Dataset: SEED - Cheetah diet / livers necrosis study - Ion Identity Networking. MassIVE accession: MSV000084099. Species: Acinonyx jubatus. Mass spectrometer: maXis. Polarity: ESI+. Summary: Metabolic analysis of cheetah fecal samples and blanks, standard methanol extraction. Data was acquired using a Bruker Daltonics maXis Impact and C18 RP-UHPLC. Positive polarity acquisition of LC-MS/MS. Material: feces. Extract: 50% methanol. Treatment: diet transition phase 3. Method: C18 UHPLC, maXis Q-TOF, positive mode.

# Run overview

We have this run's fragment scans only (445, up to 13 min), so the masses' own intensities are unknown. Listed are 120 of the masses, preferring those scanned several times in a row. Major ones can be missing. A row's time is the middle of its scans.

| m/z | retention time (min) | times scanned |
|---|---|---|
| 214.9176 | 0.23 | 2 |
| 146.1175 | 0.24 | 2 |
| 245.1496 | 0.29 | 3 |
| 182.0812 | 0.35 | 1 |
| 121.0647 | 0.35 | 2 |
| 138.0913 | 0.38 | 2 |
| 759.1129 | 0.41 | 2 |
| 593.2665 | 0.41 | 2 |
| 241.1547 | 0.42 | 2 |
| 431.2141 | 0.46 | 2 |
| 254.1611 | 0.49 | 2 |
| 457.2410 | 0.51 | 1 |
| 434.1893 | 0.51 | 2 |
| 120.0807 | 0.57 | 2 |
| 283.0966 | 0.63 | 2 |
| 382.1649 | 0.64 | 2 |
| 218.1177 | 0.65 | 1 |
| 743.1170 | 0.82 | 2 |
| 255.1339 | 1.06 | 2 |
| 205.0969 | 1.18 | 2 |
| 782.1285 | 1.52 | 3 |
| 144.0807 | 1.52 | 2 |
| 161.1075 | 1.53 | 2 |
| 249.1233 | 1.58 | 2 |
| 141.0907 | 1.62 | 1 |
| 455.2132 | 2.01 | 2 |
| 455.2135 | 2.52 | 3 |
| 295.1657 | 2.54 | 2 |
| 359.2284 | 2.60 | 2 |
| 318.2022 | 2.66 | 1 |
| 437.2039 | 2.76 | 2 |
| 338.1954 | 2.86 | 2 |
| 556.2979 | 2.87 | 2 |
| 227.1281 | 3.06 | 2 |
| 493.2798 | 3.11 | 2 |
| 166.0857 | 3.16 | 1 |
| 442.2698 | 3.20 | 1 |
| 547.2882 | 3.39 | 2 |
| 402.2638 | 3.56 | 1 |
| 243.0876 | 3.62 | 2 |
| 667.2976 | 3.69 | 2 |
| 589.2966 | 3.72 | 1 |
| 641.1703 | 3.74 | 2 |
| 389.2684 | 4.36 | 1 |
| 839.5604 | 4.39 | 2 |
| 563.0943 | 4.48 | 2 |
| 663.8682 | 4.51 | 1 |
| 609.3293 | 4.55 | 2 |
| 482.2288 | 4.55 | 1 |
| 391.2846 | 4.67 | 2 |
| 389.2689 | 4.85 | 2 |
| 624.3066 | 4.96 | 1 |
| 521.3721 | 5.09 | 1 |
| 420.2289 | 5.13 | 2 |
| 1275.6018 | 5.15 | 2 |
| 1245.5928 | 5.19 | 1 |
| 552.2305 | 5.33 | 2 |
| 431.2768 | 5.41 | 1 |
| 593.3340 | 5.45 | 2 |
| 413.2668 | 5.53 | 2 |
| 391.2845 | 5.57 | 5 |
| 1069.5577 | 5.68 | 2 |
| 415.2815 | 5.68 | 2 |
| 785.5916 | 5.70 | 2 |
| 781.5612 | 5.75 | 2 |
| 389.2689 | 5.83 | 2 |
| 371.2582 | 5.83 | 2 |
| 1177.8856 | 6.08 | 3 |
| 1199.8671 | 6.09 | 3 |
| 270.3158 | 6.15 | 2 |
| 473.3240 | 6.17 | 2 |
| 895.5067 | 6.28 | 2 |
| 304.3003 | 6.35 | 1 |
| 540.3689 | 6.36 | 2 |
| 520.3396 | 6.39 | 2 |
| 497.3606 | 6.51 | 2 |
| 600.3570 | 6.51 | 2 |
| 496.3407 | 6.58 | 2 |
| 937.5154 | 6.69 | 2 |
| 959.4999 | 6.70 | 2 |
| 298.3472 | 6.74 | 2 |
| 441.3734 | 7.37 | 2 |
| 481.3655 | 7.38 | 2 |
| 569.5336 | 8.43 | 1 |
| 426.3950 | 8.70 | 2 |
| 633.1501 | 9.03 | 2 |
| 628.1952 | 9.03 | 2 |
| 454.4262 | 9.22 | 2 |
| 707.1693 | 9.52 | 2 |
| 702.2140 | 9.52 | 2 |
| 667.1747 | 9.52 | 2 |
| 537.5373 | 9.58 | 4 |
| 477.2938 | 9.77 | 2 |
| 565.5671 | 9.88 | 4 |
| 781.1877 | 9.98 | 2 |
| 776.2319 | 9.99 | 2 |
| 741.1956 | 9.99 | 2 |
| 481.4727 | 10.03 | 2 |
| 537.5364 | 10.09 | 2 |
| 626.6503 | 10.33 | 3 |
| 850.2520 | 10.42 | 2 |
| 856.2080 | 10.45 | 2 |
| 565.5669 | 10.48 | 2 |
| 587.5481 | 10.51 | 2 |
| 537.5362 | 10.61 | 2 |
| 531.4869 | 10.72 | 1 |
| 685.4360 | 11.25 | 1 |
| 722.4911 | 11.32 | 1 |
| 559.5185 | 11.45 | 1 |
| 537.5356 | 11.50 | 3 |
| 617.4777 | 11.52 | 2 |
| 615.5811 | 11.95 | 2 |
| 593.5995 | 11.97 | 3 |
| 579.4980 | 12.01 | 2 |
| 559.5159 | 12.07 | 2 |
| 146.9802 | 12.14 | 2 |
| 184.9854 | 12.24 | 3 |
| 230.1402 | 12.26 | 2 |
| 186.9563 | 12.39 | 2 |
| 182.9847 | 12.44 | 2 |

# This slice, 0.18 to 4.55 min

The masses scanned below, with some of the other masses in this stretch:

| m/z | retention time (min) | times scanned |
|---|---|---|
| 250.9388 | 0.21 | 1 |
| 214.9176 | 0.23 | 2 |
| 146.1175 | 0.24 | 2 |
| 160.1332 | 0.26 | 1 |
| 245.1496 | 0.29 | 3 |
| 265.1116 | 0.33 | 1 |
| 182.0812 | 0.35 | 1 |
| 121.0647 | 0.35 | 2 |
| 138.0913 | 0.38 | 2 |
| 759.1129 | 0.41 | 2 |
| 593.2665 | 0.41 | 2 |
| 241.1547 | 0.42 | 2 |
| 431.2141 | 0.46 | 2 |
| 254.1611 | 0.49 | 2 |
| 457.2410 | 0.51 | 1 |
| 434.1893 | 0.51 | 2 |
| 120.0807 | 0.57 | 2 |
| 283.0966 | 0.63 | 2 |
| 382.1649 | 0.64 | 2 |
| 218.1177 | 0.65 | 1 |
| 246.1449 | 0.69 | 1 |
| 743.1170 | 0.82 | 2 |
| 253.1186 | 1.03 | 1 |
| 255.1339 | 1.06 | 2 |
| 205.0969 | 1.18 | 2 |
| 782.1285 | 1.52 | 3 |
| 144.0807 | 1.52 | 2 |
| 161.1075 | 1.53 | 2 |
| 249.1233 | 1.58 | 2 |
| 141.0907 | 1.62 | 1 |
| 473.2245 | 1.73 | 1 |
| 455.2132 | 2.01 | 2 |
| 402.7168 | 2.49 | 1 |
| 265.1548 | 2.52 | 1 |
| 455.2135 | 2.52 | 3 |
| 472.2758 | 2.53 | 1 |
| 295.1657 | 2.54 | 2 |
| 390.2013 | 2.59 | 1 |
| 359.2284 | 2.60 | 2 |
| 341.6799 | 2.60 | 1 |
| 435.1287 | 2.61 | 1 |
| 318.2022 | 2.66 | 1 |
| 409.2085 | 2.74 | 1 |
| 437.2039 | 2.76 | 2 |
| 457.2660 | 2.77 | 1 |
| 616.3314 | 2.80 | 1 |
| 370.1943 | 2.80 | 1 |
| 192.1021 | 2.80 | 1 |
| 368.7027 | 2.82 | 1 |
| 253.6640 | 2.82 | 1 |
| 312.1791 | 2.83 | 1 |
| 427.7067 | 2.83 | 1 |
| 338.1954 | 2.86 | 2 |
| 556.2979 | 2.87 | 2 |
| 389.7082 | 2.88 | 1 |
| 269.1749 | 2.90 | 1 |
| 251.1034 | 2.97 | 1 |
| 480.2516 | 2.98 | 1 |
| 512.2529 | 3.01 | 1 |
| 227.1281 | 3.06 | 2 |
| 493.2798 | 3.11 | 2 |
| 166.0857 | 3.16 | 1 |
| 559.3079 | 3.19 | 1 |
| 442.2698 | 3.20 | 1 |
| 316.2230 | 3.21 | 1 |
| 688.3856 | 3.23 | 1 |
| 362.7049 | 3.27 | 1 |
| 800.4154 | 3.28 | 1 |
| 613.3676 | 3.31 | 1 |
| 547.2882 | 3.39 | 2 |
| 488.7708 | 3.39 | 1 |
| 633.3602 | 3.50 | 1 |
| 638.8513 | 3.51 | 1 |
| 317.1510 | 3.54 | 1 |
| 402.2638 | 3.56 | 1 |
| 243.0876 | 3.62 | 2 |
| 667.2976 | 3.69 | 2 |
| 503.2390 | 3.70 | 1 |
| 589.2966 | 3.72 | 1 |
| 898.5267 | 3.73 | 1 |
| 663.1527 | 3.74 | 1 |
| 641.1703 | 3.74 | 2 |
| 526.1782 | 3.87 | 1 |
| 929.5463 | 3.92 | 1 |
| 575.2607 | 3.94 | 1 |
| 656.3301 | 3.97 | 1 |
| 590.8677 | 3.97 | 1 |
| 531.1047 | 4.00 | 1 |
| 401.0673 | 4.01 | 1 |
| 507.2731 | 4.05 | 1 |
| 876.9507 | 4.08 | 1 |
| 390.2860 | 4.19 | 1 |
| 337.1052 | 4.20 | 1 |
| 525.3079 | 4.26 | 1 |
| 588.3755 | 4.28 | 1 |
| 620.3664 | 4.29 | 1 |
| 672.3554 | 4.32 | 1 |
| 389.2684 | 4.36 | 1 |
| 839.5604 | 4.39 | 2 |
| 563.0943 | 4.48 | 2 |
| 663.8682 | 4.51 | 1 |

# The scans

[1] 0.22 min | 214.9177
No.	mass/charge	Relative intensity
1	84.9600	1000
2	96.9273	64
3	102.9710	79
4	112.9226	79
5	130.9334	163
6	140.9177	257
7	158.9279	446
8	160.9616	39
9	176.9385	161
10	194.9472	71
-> Likely inorganic or metal-containing ion.

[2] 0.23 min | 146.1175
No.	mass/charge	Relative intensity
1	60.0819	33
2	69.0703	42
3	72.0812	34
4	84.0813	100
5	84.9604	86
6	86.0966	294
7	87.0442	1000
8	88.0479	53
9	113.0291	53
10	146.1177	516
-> [M]+ of C7H16NO2; best candidate, uncertain: Acetylcholine, CC(=O)OCC[N+](C)(C)C.
Peak assignments:
- m/z 69.0703 C5H9+ loss of C2H7NO2
- m/z 84.0813 C5H10N+ loss of C2H6O2
- m/z 86.0966 C5H12N+ loss of C2H4O2
- m/z 87.0442 C4H7O2+ loss of C3H9N
- m/z 146.1177 precursor
Possible structures for C7H16NO2 [M]+ (probability):
- 0.56 Acetylcholine, CC(=O)OCC[N+](C)(C)C
- 0.09 Deoxycarnitine, C[N+](C)(C)CCCC(=O)O
- 0.35 none of these

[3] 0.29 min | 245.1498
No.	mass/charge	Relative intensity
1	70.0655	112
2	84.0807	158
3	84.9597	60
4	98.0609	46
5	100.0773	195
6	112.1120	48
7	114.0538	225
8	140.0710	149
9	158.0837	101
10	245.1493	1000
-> Ion formula C11H21N2O4+; adduct and structure open. This scan alone may not settle the call.

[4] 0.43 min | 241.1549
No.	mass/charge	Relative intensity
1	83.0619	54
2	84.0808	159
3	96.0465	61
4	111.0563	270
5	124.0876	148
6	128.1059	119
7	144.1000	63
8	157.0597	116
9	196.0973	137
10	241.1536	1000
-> Ion formula C12H21N2O3+; adduct and structure open. This scan alone may not settle the call.
Peak assignments:
- m/z 84.0808 C5H10N+
- m/z 111.0563 C5H7N2O+
- m/z 196.0973 C10H14NO3+ loss of C2H7N
- m/z 241.1536 precursor

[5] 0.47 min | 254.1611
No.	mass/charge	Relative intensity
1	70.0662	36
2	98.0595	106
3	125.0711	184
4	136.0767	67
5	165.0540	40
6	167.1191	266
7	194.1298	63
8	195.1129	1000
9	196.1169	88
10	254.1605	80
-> Tentatively Verpacamide A, NC(N)=NCCCC1NC(=O)C2CCCN2C1=O or a related isomer (C11H19N5O2, [M+H]+). Class: Carboxylic acids and derivatives.
Peak assignments:
- m/z 98.0595 C5H8NO+
- m/z 125.0711 C6H9N2O+
- m/z 194.1298 C10H16N3O+ loss of CH4N2O
- m/z 195.1129 C10H15N2O2+ loss of CH5N3
- m/z 254.1605 precursor

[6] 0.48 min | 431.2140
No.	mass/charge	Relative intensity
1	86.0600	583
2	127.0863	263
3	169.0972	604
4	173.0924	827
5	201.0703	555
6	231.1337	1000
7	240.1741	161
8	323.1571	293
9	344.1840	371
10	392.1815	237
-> Ion C18H31N4O8+, likely [M+H]+ of C18H30N4O8; structure open. This scan alone may not settle the call.
Peak assignments:
- m/z 86.0600 C4H8NO+
- m/z 127.0863 C6H11N2O+
- m/z 169.0972 C8H13N2O2+
- m/z 173.0924 C7H13N2O3+
- m/z 201.0703 C16H9+
- m/z 231.1337 C10H19N2O4+
- m/z 240.1741 C17H22N+
- m/z 323.1571 C11H23N4O7+
Possible structures for C18H30N4O8 [M+H]+ (probability):
- 0.13 CC(C)C(NC(=O)C1CC(O)CN1C(=O)C1CC(O)CN1C(=O)C(N)CO)C(=O)O (in silico)
- 0.87 none of these

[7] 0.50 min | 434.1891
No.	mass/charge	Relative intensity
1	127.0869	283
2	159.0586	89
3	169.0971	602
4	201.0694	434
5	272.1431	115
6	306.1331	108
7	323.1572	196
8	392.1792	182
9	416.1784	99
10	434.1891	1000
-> Ion C17H32N5O4S2+, likely [M+H]+ of C17H31N5O4S2; structure open. Class: Carboxylic acids and derivatives.
Peak assignments:
- m/z 127.0869 C6H11N2O+
- m/z 159.0586 C6H11N2OS+
- m/z 169.0971 C8H13N2O2+
- m/z 272.1431 C12H22N3O2S+
- m/z 323.1572 C12H27N4O2S2+
- m/z 392.1792 C15H30N5O3S2+ loss of C2H2O
- m/z 416.1784 C17H30N5O3S2+ loss of H2O
- m/z 434.1891 precursor

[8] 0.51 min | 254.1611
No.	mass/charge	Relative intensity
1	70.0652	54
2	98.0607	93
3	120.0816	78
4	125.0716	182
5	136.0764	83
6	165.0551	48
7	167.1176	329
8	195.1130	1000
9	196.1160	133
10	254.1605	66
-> Tentatively Verpacamide A, NC(N)=NCCCC1NC(=O)C2CCCN2C1=O or a related isomer (C11H19N5O2, [M+H]+).
Peak assignments:
- m/z 70.0652 C4H8N+
- m/z 98.0607 C5H8NO+
- m/z 120.0816 C8H10N+
- m/z 125.0716 C6H9N2O+
- m/z 136.0764 C8H10NO+
- m/z 167.1176 C9H15N2O+ loss of C2H5N3O
- m/z 195.1130 C10H15N2O2+ loss of CH5N3
- m/z 254.1605 precursor

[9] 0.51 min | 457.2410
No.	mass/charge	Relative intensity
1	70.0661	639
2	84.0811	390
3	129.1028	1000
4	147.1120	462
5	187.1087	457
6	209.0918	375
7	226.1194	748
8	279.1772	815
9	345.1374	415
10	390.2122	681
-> Best ion formula, uncertain: C19H33N6O7+. This ion alone may not settle the call.
Peak assignments:
- m/z 70.0661 C4H8N+
- m/z 84.0811 C5H10N+
- m/z 129.1028 C6H13N2O+
- m/z 147.1120 C6H15N2O2+
- m/z 187.1087 C8H15N2O3+
- m/z 209.0918 C10H13N2O3+
- m/z 226.1194 C10H16N3O3+
- m/z 279.1772 C9H23N6O4+
- m/z 390.2122 C16H30N4O7+•

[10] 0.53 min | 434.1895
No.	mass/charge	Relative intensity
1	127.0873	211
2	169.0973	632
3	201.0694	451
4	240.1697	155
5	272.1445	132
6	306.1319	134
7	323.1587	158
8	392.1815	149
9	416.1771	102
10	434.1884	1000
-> Ion C17H32N5O4S2+, likely [M+H]+ of C17H31N5O4S2; structure open. Class: Carboxylic acids and derivatives.
Peak assignments:
- m/z 127.0873 C6H11N2O+
- m/z 169.0973 C8H13N2O2+
- m/z 240.1697 C12H22N3O2+
- m/z 434.1884 precursor

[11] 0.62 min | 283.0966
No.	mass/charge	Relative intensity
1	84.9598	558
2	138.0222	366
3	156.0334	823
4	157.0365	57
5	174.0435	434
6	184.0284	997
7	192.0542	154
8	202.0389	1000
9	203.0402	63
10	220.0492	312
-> Likely calcium adduct ion: CaC11H19N2O4+.

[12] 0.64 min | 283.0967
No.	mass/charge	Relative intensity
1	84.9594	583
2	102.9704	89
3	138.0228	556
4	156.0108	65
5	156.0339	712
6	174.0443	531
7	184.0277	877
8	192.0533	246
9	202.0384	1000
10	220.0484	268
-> Likely calcium adduct ion: CaC11H19N2O4+.

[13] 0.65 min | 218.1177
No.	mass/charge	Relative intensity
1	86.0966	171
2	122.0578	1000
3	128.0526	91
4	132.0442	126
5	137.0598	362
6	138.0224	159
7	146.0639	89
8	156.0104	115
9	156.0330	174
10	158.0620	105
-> Small ions: 137.0598 C8H9O2+, 86.0966 C5H12N+.

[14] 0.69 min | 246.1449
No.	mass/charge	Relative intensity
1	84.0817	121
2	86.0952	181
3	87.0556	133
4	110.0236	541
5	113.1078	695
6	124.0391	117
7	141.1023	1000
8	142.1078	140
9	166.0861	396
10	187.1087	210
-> Tentatively Asn-Leu, CC(C)CC(NC(=O)C(N)CC(N)=O)C(=O)O or a related isomer (C10H19N3O4, [M+H]+). Class: Carboxylic acids and derivatives.
Peak assignments:
- m/z 84.0817 C5H10N+
- m/z 87.0556 C3H7N2O+
- m/z 110.0236 C5H4NO2+
- m/z 113.1078 C6H13N2+
- m/z 124.0391 C6H6NO2+
- m/z 141.1023 C7H13N2O+
- m/z 166.0861 C9H12NO2+
- m/z 187.1087 C8H15N2O3+ loss of C2H5NO

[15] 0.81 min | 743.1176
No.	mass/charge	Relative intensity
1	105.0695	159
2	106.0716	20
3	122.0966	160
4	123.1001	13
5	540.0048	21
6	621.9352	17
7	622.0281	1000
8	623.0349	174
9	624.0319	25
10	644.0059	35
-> Small ions: 122.0966 C8H12N+, 105.0695 C8H9+.

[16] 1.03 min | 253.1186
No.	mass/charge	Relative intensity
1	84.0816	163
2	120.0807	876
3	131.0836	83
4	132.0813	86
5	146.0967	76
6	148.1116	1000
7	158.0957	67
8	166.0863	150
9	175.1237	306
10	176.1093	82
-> Best ion formula, uncertain: C12H17N2O4+.
Peak assignments:
- m/z 84.0816 C5H10N+
- m/z 120.0807 C8H10N+
- m/z 132.0813 C9H10N+
- m/z 146.0967 C10H12N+
- m/z 148.1116 C10H14N+
- m/z 158.0957 C11H12N+ loss of CH5NO4
- m/z 166.0863 C9H12NO2+ loss of C3H5NO2
- m/z 175.1237 C11H15N2+ loss of CH2O4

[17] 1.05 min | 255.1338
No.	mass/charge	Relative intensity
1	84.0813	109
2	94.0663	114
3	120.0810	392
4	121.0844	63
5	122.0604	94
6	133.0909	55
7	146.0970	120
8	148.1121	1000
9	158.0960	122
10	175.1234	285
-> Ion C12H19N2O4+, likely [M+H]+ of C12H18N2O4; structure open.
Peak assignments:
- m/z 84.0813 C5H10N+
- m/z 120.0810 C8H10N+
- m/z 122.0604 C7H8NO+
- m/z 146.0970 C10H12N+
- m/z 148.1121 C10H14N+
- m/z 158.0960 C11H12N+
- m/z 175.1234 C11H15N2+ loss of CH4O4

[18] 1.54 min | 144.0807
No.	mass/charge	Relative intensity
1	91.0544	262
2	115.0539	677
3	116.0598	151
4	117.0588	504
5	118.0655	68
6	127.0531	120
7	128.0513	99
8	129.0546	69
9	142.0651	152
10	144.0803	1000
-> Ion formula C10H10N+; adduct and structure open.

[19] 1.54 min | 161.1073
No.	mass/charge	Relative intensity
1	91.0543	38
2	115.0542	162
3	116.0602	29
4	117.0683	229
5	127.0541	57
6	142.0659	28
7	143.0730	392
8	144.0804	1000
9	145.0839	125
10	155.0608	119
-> [M+H]+ of C10H12N2, probably Tryptamine, NCCc1c[nH]c2ccccc12.
Peak assignments:
- m/z 115.0542 C9H7+ loss of CH6N2
- m/z 143.0730 C10H9N+•
- m/z 144.0804 C10H10N+ loss of NH3
Possible structures for C10H12N2 [M+H]+ (probability):
- 0.83 Tryptamine, NCCc1c[nH]c2ccccc12
- 0.17 none of these

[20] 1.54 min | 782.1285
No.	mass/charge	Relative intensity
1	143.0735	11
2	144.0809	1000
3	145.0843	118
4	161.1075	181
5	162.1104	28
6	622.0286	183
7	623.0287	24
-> Small ions: 161.1075 C10H13N2+, 144.0809 C10H10N+.

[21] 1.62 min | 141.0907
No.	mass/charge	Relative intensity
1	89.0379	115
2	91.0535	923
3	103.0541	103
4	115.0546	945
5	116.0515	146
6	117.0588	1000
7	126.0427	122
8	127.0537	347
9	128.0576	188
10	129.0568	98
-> No confident match or formula.

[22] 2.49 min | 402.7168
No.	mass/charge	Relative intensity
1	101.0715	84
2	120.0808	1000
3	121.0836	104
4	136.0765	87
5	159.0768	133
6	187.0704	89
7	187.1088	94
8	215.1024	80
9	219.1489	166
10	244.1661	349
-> Small ions: 159.0768 C6H11N2O3+, 120.0808 C8H10N+.

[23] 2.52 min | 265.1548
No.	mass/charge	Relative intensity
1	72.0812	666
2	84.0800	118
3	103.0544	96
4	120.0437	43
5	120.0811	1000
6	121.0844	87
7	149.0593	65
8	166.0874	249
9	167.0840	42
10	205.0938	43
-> Ion C14H21N2O3+, likely [M+H]+ of C14H20N2O3; structure open.
Peak assignments:
- m/z 72.0812 C4H10N+
- m/z 84.0800 C5H10N+
- m/z 103.0544 C8H7+
- m/z 120.0437 C7H6NO+
- m/z 120.0811 C8H10N+
- m/z 149.0593 C9H9O2+
Possible structures for C14H20N2O3 [M+H]+ (probability):
- 0.10 Valylphenylalanine, CC(C)C(N)C(=O)NC(Cc1ccccc1)C(=O)O
- 0.90 none of these

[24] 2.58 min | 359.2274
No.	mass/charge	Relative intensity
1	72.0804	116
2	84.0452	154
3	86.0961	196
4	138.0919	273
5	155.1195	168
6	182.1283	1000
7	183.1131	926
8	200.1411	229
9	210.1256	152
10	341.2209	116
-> Tentatively Gln-Val-Leu, CC(C)CC(NC(=O)C(NC(=O)C(N)CCC(N)=O)C(C)C)C(=O)O or a related isomer (C16H30N4O5, [M+H]+).
Peak assignments:
- m/z 72.0804 C4H10N+
- m/z 84.0452 C4H6NO+
- m/z 86.0961 C5H12N+
- m/z 138.0919 C8H12NO+
- m/z 182.1283 C9H16N3O+
- m/z 183.1131 C9H15N2O2+
- m/z 210.1256 C12H18O3+•
Possible structures for C16H30N4O5 [M+H]+ (probability):
- 0.37 Gln-Val-Leu, CC(C)CC(NC(=O)C(NC(=O)C(N)CCC(N)=O)C(C)C)C(=O)O
- 0.11 Gln-Val-Ile, CCC(C)C(NC(=O)C(NC(=O)C(N)CCC(N)=O)C(C)C)C(=O)O
- 0.52 none of these

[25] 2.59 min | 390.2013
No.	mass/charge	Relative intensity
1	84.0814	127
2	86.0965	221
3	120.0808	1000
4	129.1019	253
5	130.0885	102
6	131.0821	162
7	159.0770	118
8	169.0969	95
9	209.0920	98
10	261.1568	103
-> Small ions: 169.0969 C8H13N2O2+, 159.0770 C6H11N2O3+, 129.1019 C6H13N2O+, 120.0808 C8H10N+, 86.0965 C5H12N+.

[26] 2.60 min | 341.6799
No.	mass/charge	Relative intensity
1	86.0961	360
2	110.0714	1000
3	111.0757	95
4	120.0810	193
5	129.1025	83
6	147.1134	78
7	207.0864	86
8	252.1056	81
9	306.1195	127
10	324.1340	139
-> Small ions: 129.1025 C6H13N2O+, 120.0810 C8H10N+, 110.0714 C5H8N3+, 86.0961 C5H12N+.

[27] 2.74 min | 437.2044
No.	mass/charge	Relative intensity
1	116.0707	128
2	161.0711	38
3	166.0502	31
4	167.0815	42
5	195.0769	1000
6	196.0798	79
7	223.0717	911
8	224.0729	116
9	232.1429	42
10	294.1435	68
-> Best ion formula, uncertain: C20H29N4O7+.
Peak assignments:
- m/z 116.0707 C5H10NO2+
- m/z 167.0815 C8H11N2O2+
- m/z 195.0769 C9H11N2O3+
- m/z 223.0717 C10H11N2O4+

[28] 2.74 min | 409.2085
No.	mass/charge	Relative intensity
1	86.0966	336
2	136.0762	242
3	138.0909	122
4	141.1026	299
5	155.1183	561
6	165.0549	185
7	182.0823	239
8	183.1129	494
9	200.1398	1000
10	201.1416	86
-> Tentatively Asn-Leu-Tyr, CC(C)CC(NC(=O)C(N)CC(N)=O)C(=O)NC(Cc1ccc(O)cc1)C(=O)O or a related isomer (C19H28N4O6, [M+H]+).
Peak assignments:
- m/z 86.0966 C5H12N+
- m/z 136.0762 C8H10NO+
- m/z 138.0909 C8H12NO+
- m/z 141.1026 C7H13N2O+
- m/z 155.1183 C8H15N2O+
- m/z 165.0549 C9H9O3+
- m/z 183.1129 C9H15N2O2+
- m/z 200.1398 C9H18N3O2+
Possible structures for C19H28N4O6 [M+H]+ (probability):
- 0.42 Asn-Leu-Tyr, CC(C)CC(NC(=O)C(N)CC(N)=O)C(=O)NC(Cc1ccc(O)cc1)C(=O)O
- 0.10 Asn-Ile-Tyr, CCC(C)C(NC(=O)C(N)CC(N)=O)C(=O)NC(Cc1ccc(O)cc1)C(=O)O
- 0.48 none of these

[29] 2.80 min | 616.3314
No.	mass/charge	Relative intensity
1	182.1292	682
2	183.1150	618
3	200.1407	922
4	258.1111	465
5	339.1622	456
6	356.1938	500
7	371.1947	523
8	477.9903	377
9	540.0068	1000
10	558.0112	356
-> Ion C26H46N7O10+, likely [M+H]+ of C26H45N7O10; structure open.
Peak assignments:
- m/z 182.1292 C9H16N3O+
- m/z 258.1111 C13H14N4O2+•
- m/z 339.1622 C10H23N6O7+
- m/z 356.1938 C15H26N5O5+
- m/z 371.1947 C18H29NO7+•
Possible structures for C26H45N7O10 [M+H]+ (probability):
- 0.14 CC(C)CC(NC(=O)C(CCC(=O)O)NC(=O)C(CCC(N)=O)NC(=O)C(NC(=O)C(N)CCC(N)=O)C(C)C)C(=O)O (in silico)
- 0.04 CCC(C)C(NC(=O)C(CCC(=O)O)NC(=O)C(CCC(N)=O)NC(=O)C(NC(=O)C(N)CCC(N)=O)C(C)C)C(=O)O (in silico)
- 0.82 none of these

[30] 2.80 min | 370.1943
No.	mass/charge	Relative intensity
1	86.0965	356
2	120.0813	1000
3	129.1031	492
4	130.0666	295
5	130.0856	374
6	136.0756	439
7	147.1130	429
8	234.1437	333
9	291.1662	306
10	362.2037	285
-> Small ions: 147.1130 C6H15N2O2+, 136.0756 C8H10NO+, 120.0813 C8H10N+, 86.0965 C5H12N+.

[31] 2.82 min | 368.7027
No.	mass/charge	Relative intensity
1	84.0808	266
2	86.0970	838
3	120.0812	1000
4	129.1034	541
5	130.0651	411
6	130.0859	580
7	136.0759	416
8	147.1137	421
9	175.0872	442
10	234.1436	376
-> Small ions: 136.0759 C8H10NO+, 130.0859 C6H12NO2+, 130.0651 C9H8N+, 120.0812 C8H10N+, 84.0808 C5H10N+.

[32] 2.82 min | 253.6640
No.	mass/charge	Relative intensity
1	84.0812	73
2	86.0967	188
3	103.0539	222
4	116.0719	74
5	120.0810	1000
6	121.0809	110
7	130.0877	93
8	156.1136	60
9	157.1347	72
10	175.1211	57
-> Not annotated.

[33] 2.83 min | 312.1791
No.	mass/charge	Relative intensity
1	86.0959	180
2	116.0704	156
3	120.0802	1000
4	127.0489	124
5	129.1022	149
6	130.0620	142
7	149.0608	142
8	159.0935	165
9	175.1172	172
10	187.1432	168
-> Small ions: 129.1022 C6H13N2O+, 116.0704 C5H10NO2+, 86.0959 C5H12N+.

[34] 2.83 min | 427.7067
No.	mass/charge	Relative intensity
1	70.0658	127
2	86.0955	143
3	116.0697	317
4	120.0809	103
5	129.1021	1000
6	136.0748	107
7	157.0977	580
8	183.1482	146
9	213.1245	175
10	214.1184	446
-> Small ions: 157.0977 C7H13N2O2+, 129.1021 C6H13N2O+, 120.0809 C8H10N+.

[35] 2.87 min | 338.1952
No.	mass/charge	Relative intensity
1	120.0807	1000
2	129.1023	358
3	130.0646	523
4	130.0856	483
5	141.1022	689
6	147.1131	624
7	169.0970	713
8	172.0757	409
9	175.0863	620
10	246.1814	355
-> Small ions: 147.1131 C6H15N2O2+, 141.1022 C7H13N2O+, 130.0646 C9H8N+, 129.1023 C6H13N2O+, 120.0807 C8H10N+.

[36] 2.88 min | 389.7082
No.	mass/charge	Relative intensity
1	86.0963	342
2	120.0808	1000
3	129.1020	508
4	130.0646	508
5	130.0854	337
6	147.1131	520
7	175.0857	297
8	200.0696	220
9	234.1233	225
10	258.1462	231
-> Small ions: 147.1131 C6H15N2O2+, 129.1020 C6H13N2O+, 120.0808 C8H10N+, 86.0963 C5H12N+.

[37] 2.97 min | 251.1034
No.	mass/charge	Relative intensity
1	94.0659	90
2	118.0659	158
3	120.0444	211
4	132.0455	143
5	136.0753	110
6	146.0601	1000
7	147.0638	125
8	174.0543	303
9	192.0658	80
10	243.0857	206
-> [M+H]+ of C12H14N2O4, probably 2-acetamido-4-(2-aminophenyl)-4-oxobutanoic acid, CC(=O)NC(CC(=O)c1ccccc1N)C(=O)O.
Peak assignments:
- m/z 94.0659 C6H8N+ (*c1ccccc1N)
- m/z 118.0659 C8H8N+
- m/z 120.0444 C7H6NO+ (*C(=O)c1ccccc1N)
- m/z 136.0753 C8H10NO+ (*CC(=O)c1ccccc1N)
- m/z 146.0601 C9H8NO+
- m/z 174.0543 C10H8NO2+ loss of C2H7NO2
- m/z 192.0658 C10H10NO3+ (*C(CC(=O)c1ccccc1N)C(=O)O)
Possible structures for C12H14N2O4 [M+H]+ (probability):
- 0.83 2-acetamido-4-(2-aminophenyl)-4-oxobutanoic acid, CC(=O)NC(CC(=O)c1ccccc1N)C(=O)O
- 0.17 none of these

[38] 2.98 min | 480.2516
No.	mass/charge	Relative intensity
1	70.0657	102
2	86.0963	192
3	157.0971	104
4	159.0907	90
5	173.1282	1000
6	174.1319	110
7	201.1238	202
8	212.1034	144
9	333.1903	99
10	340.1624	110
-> Small ions: 173.1282 C8H17N2O2+, 157.0971 C7H13N2O2+, 86.0963 C5H12N+.

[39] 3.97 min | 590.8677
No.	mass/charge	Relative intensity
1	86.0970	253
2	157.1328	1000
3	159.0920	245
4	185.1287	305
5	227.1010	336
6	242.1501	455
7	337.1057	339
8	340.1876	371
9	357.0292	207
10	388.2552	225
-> Small ions: 159.0920 C10H11N2+.

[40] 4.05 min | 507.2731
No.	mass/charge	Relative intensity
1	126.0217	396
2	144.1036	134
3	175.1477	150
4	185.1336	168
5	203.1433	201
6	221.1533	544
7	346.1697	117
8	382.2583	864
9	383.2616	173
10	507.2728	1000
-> Best ion formula, uncertain: C23H43N2O8S+.
Peak assignments:
- m/z 126.0217 C2H8NO3S+
- m/z 175.1477 C13H19+
- m/z 203.1433 C14H19O+
- m/z 221.1533 C14H21O2+
- m/z 382.2583 C21H36NO5+
- m/z 507.2728 precursor

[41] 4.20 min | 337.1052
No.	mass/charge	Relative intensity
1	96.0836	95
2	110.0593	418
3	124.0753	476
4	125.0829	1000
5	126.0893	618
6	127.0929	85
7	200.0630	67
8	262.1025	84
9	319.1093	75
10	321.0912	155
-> Likely siloxane background ion. This scan alone may not settle the call.

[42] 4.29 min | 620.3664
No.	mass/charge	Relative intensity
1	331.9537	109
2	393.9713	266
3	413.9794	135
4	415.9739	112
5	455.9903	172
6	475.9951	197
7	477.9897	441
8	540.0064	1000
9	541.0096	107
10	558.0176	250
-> Ion formula C31H50N5O8+; adduct and structure open. This scan alone may not settle the call. Some main peaks are unassigned, so the spectrum may be mixed.

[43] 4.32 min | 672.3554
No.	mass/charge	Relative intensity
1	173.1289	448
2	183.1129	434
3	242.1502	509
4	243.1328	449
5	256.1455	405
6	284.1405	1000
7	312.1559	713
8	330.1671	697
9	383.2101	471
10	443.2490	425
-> Small ions: 173.1289 C8H17N2O2+.

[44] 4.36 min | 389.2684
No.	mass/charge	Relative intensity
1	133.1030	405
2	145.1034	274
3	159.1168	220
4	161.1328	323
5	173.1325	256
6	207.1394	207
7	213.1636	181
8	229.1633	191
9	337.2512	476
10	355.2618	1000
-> Ion formula C24H37O4+; adduct and structure open.

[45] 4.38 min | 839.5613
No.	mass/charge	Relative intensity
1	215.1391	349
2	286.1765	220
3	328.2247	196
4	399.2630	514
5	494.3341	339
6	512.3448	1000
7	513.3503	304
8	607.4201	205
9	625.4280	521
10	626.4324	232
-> Best ion formula, uncertain: C48H80NaO10+. This scan alone may not settle the call.

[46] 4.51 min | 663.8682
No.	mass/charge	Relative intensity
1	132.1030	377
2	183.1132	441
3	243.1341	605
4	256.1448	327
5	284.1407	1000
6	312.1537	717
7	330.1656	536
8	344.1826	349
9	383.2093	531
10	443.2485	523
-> Unassigned.

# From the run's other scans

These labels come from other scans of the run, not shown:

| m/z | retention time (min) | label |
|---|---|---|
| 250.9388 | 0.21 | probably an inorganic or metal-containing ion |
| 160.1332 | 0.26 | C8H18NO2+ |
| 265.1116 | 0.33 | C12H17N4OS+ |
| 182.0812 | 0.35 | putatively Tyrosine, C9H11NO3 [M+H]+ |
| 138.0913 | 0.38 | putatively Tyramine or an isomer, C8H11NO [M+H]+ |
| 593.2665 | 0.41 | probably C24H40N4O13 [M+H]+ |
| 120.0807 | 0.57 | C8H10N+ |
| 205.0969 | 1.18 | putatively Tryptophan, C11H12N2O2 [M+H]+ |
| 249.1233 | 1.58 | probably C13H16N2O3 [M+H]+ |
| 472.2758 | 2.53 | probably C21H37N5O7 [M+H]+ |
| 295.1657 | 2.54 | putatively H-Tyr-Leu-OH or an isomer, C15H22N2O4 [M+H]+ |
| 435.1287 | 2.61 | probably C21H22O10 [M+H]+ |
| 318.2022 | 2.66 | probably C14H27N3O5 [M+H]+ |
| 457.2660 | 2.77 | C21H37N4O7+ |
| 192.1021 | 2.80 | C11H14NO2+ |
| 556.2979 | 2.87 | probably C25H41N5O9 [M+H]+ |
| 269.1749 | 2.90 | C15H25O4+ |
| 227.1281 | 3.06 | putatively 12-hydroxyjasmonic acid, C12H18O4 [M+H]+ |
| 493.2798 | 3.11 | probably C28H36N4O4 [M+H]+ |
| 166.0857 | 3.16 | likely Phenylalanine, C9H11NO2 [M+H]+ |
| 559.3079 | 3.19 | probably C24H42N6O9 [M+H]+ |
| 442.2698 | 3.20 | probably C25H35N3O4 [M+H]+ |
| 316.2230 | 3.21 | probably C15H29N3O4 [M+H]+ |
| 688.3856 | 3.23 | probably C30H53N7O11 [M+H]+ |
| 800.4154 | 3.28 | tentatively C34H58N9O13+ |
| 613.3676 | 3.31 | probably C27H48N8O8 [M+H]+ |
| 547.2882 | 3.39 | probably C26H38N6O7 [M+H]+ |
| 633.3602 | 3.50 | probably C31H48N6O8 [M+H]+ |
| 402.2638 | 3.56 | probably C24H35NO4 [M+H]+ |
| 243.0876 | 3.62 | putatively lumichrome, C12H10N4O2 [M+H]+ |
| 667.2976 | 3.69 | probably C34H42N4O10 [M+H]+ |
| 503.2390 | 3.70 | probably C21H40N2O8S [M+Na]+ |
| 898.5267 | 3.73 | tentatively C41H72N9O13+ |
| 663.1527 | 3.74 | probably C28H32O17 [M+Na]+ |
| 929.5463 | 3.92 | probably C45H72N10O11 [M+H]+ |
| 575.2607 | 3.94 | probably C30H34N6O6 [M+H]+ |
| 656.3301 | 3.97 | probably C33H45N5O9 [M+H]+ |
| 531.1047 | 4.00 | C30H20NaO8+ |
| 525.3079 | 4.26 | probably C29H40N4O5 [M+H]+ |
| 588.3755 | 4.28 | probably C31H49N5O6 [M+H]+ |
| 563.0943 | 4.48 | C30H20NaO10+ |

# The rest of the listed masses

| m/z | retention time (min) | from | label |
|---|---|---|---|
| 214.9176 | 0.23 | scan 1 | probably an inorganic or metal-containing ion |
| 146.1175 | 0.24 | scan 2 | tentatively Acetylcholine, C7H16NO2 [M]+ |
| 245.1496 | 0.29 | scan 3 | probably C11H21N2O4+ |
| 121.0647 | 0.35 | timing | probably [M+H-NH3]+ of the molecule that gives 138.0913 (putatively Tyramine or an isomer) |
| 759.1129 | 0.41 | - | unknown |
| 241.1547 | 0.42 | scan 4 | probably C12H21N2O3+ |
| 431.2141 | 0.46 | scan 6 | probably C18H30N4O8 [M+H]+ |
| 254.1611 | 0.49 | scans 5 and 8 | tentatively Verpacamide A or an isomer, C11H19N5O2 [M+H]+ |
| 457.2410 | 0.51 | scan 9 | tentatively C19H33N6O7+ |
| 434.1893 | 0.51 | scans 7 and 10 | probably C17H31N5O4S2 [M+H]+ |
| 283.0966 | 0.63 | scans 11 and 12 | probably a calcium adduct ion |
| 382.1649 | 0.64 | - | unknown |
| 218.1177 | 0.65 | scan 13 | unknown |
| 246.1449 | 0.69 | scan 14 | tentatively Asn-Leu or an isomer, C10H19N3O4 [M+H]+ |
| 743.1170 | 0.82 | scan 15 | unknown |
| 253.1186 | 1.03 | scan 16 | tentatively C12H17N2O4+ |
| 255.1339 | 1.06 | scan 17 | probably C12H18N2O4 [M+H]+ |
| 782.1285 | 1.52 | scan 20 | unknown |
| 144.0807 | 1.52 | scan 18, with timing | probably [M+H-NH3]+ of the molecule that gives 161.1075 (likely Tryptamine) |
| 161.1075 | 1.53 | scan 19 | likely Tryptamine, C10H12N2 [M+H]+ |
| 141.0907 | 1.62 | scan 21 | unknown |
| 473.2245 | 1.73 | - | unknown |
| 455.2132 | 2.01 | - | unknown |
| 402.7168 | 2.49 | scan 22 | unknown |
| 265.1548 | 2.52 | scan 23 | probably C14H20N2O3 [M+H]+ |
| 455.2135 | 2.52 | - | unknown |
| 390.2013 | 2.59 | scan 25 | unknown |
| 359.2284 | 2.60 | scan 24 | tentatively Gln-Val-Leu or an isomer, C16H30N4O5 [M+H]+ |
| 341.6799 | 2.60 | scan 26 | unknown |
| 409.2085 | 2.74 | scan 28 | tentatively Asn-Leu-Tyr or an isomer, C19H28N4O6 [M+H]+ |
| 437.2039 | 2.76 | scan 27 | tentatively C20H29N4O7+ |
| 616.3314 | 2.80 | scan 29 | probably C26H45N7O10 [M+H]+ |
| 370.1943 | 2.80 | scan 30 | unknown |
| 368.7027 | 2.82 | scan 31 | unknown |
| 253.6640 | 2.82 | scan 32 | unknown |
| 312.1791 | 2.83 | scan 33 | unknown |
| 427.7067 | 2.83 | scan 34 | unknown |
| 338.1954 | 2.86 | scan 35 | unknown |
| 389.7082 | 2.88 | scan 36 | unknown |
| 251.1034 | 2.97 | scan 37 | likely 2-acetamido-4-(2-aminophenyl)-4-oxobutanoic acid, C12H14N2O4 [M+H]+ |
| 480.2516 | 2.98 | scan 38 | unknown |
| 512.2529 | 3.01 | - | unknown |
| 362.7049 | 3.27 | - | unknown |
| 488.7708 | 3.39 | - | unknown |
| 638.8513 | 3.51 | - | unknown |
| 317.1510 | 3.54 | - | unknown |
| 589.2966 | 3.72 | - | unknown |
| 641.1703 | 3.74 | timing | probably [M+H]+ of the molecule that gives 663.1527 (C28H32O17) |
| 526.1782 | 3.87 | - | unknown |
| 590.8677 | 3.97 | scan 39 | unknown |
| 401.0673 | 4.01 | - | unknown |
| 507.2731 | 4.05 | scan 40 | tentatively C23H43N2O8S+ |
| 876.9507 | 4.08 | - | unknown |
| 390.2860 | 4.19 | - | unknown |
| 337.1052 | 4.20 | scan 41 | probably a siloxane background ion |
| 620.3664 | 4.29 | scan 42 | probably C31H50N5O8+ (the spectrum may be mixed) |
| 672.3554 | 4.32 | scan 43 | unknown |
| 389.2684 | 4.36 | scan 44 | probably C24H37O4+ |
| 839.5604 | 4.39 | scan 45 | tentatively C48H80NaO10+ |
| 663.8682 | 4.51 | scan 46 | unknown |

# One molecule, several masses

- At 0.38 min, 2 masses probably come from one molecule, putatively Tyramine or an isomer (C8H11NO): 138.0913 [M+H]+ and 121.0647 [M+H-NH3]+.
- At 1.53 min, 2 masses probably come from one molecule, likely Tryptamine (C10H12N2): 161.1075 [M+H]+ and 144.0807 [M+H-NH3]+.
- At 3.74 min, 2 masses probably come from one molecule, C28H32O17: 663.1527 [M+Na]+ and 641.1703 [M+H]+.